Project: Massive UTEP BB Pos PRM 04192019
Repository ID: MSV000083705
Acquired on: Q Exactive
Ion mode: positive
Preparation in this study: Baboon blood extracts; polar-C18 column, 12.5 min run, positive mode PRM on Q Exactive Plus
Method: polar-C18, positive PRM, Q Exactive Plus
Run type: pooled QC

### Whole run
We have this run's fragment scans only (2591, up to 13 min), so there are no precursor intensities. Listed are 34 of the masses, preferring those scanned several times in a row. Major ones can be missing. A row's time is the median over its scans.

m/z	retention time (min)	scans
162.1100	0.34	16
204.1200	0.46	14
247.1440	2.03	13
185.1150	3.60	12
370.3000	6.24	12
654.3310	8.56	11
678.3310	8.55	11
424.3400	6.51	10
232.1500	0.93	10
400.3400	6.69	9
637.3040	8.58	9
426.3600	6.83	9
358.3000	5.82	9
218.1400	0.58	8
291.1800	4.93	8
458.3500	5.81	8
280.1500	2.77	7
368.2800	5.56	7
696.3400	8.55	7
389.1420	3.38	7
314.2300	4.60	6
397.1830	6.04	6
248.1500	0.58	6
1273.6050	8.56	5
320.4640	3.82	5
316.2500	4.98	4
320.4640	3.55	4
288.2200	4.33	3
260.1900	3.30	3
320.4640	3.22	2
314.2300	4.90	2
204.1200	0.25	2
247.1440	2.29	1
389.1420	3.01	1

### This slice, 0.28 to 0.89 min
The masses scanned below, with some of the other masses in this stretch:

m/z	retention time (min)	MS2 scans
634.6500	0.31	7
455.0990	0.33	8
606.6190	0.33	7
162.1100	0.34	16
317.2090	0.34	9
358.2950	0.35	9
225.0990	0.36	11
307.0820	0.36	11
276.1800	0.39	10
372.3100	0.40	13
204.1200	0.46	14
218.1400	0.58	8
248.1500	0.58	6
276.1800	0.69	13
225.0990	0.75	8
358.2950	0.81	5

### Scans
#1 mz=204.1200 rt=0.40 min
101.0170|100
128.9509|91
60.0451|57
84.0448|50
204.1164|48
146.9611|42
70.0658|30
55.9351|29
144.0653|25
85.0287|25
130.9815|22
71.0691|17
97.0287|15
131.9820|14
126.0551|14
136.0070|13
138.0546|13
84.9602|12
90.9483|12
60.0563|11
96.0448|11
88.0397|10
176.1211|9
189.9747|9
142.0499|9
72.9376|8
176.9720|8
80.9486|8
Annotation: Likely inorganic or metal-containing ion. This scan alone may not settle the call.

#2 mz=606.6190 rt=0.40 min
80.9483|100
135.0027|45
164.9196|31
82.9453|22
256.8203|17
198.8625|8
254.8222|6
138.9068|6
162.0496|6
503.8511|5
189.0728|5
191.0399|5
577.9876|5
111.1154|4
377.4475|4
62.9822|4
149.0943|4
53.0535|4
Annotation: Likely inorganic or metal-containing ion.

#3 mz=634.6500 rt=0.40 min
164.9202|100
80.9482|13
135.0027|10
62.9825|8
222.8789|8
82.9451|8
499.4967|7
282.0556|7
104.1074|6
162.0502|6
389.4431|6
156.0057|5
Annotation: Likely inorganic or metal-containing ion. This scan alone may not settle the call.

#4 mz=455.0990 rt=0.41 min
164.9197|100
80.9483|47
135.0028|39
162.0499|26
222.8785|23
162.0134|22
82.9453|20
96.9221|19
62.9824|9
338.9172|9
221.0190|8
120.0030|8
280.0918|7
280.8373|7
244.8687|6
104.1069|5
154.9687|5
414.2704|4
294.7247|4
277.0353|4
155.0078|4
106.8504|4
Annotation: Likely inorganic or metal-containing ion. This scan alone may not settle the call.

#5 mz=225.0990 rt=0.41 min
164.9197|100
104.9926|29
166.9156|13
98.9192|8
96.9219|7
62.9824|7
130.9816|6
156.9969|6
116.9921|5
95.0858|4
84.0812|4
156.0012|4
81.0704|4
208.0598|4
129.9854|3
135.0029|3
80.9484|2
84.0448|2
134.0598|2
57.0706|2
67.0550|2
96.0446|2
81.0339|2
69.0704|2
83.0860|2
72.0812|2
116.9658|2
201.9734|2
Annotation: Likely inorganic or metal-containing ion. This scan alone may not settle the call.

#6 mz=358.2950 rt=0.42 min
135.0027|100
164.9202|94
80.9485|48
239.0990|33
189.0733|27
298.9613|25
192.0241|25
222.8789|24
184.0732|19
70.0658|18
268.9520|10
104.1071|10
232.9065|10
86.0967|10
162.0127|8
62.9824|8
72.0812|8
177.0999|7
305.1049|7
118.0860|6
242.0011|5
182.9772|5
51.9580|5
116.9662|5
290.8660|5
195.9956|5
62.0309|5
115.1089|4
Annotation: Tentative composition C20H40NO4+. The call may need more than this one scan. Some main peaks are unassigned, so the spectrum may be mixed.

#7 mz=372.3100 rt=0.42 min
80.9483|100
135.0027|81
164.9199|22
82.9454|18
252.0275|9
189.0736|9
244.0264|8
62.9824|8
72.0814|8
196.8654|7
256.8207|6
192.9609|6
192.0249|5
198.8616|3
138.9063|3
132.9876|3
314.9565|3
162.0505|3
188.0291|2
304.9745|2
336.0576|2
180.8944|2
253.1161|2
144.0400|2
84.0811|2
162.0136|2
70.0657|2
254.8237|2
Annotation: Tentative composition C21H42NO4+. This scan alone may not settle the call. Some main peaks are unassigned, so the spectrum may be mixed.

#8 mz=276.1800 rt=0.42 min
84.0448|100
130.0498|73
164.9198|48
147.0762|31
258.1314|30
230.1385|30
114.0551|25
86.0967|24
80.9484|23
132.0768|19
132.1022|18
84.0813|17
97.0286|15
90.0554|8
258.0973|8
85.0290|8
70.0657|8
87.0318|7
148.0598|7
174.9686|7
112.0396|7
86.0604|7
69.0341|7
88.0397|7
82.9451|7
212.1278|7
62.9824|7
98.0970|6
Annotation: Likely inorganic or metal-containing ion. This scan alone may not settle the call.

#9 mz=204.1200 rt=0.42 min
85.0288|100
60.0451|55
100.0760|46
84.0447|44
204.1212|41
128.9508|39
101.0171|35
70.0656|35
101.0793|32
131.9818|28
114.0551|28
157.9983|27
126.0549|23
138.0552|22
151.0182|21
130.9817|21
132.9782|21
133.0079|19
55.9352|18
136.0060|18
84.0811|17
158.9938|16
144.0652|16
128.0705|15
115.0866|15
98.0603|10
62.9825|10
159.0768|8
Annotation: Likely inorganic or metal-containing ion. This scan alone may not settle the call.

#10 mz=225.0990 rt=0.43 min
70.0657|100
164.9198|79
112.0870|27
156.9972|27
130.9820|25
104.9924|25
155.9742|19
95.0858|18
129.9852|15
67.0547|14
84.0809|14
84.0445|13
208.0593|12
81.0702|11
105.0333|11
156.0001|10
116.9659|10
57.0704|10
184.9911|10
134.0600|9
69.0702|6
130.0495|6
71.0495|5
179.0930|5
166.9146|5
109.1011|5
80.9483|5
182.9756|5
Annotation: Likely inorganic or metal-containing ion. This scan alone may not settle the call.

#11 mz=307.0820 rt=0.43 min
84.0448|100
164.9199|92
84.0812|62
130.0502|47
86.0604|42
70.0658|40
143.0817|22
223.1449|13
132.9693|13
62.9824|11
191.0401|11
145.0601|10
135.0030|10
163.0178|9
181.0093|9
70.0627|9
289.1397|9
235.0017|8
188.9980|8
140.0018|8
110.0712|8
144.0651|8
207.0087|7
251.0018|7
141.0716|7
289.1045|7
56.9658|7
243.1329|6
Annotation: Fragments with one fitting formula: 130.0502 C5H8NO3+, 86.0604 C4H8NO+, 84.0812 C5H10N+, 84.0448 C4H6NO+, 70.0658 C4H8N+. No formula scored well. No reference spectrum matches.

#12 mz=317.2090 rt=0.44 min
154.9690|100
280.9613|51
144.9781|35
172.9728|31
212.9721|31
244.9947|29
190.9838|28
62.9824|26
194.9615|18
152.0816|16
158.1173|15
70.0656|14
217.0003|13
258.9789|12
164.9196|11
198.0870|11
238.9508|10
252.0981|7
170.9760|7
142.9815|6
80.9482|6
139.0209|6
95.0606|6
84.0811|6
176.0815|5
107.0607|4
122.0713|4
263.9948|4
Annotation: Fragments with one fitting formula: 95.0606 C5H7N2+, 84.0811 C5H10N+, 70.0656 C4H8N+. No formula scored well. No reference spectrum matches.

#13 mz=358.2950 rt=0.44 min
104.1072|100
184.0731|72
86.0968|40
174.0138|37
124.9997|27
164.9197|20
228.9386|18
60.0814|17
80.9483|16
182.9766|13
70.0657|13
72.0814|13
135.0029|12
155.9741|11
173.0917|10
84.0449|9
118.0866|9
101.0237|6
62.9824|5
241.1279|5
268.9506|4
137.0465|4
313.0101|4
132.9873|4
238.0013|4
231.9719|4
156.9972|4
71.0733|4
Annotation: Fragments with one fitting formula: 104.1072 C5H14NO+, 86.0968 C5H12N+, 72.0814 C4H10N+, 70.0657 C4H8N+, 60.0814 C3H10N+. No formula scored well. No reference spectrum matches.

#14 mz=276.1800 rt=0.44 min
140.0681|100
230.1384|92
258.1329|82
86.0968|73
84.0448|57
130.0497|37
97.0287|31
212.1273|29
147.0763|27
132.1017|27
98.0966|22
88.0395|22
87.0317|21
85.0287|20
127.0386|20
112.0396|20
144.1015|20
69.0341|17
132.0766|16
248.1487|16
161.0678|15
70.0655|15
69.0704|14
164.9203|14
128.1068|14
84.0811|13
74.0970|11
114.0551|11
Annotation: Likely inorganic or metal-containing ion. This scan alone may not settle the call.

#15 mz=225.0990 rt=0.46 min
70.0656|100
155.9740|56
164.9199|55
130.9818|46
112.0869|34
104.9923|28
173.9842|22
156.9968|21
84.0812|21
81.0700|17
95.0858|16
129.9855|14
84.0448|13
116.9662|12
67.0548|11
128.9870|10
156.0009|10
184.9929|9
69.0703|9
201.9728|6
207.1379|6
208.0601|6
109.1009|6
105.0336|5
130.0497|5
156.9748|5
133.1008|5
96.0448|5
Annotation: Likely inorganic or metal-containing ion. This scan alone may not settle the call.

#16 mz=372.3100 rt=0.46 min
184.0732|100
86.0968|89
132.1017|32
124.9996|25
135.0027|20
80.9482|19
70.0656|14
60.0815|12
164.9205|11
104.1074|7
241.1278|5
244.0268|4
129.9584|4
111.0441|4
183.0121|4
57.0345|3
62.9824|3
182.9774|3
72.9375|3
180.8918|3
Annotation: Fragments with one fitting formula: 104.1074 C5H14NO+, 86.0968 C5H12N+, 70.0656 C4H8N+, 60.0815 C3H10N+. No formula scored well. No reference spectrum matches.

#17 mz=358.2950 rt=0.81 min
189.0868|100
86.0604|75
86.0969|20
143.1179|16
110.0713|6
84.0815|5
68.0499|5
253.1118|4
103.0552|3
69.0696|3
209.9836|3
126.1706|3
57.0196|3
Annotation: Fragments with one fitting formula: 86.0969 C5H12N+, 86.0604 C4H8NO+. No formula scored well. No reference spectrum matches.

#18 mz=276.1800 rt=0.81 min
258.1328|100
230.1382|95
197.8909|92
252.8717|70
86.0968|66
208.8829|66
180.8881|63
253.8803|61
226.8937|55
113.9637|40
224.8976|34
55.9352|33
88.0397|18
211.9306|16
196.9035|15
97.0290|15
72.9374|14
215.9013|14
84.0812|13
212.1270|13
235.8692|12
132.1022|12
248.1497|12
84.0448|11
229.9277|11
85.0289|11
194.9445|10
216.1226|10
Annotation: Likely inorganic or metal-containing ion. This scan alone may not settle the call.

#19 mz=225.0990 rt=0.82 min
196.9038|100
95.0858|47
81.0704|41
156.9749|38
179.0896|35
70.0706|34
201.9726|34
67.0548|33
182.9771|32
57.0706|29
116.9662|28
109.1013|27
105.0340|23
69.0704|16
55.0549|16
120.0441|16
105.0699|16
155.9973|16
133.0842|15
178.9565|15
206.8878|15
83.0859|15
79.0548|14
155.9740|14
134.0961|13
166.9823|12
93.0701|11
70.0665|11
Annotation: Likely inorganic or metal-containing ion. This scan alone may not settle the call.

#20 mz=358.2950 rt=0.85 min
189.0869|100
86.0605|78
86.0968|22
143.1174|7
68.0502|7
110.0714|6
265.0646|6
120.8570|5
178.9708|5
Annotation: Fragments with one fitting formula: 86.0968 C5H12N+, 86.0605 C4H8NO+, 68.0502 C4H6N+. No formula scored well. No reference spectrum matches.

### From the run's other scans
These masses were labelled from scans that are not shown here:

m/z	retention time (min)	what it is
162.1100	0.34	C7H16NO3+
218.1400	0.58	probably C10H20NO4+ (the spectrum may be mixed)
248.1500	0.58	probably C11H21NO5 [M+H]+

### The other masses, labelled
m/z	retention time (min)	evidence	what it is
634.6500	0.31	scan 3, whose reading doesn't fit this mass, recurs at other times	unlabelled (perhaps background, or a peak's tail)
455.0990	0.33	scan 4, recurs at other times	probably an inorganic or metal-containing ion (perhaps background, or a peak's tail)
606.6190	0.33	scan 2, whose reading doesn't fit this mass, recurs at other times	unlabelled (perhaps background, or a peak's tail)
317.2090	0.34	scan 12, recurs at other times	unlabelled (perhaps background, or a peak's tail)
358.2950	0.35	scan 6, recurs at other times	tentatively C20H40NO4+ (the spectrum may be mixed) (perhaps background, or a peak's tail)
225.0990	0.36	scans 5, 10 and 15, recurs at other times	probably an inorganic or metal-containing ion (perhaps background, or a peak's tail)
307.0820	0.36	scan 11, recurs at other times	unlabelled (perhaps background, or a peak's tail)
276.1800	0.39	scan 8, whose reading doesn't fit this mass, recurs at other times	unlabelled (perhaps background, or a peak's tail)
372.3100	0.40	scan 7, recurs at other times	tentatively C21H42NO4+ (the spectrum may be mixed) (perhaps background, or a peak's tail)
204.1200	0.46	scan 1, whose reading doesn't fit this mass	unlabelled
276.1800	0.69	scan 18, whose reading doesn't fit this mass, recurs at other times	unlabelled (perhaps background, or a peak's tail)
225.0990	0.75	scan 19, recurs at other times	probably an inorganic or metal-containing ion (perhaps background, or a peak's tail)
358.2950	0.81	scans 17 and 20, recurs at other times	unlabelled (perhaps background, or a peak's tail)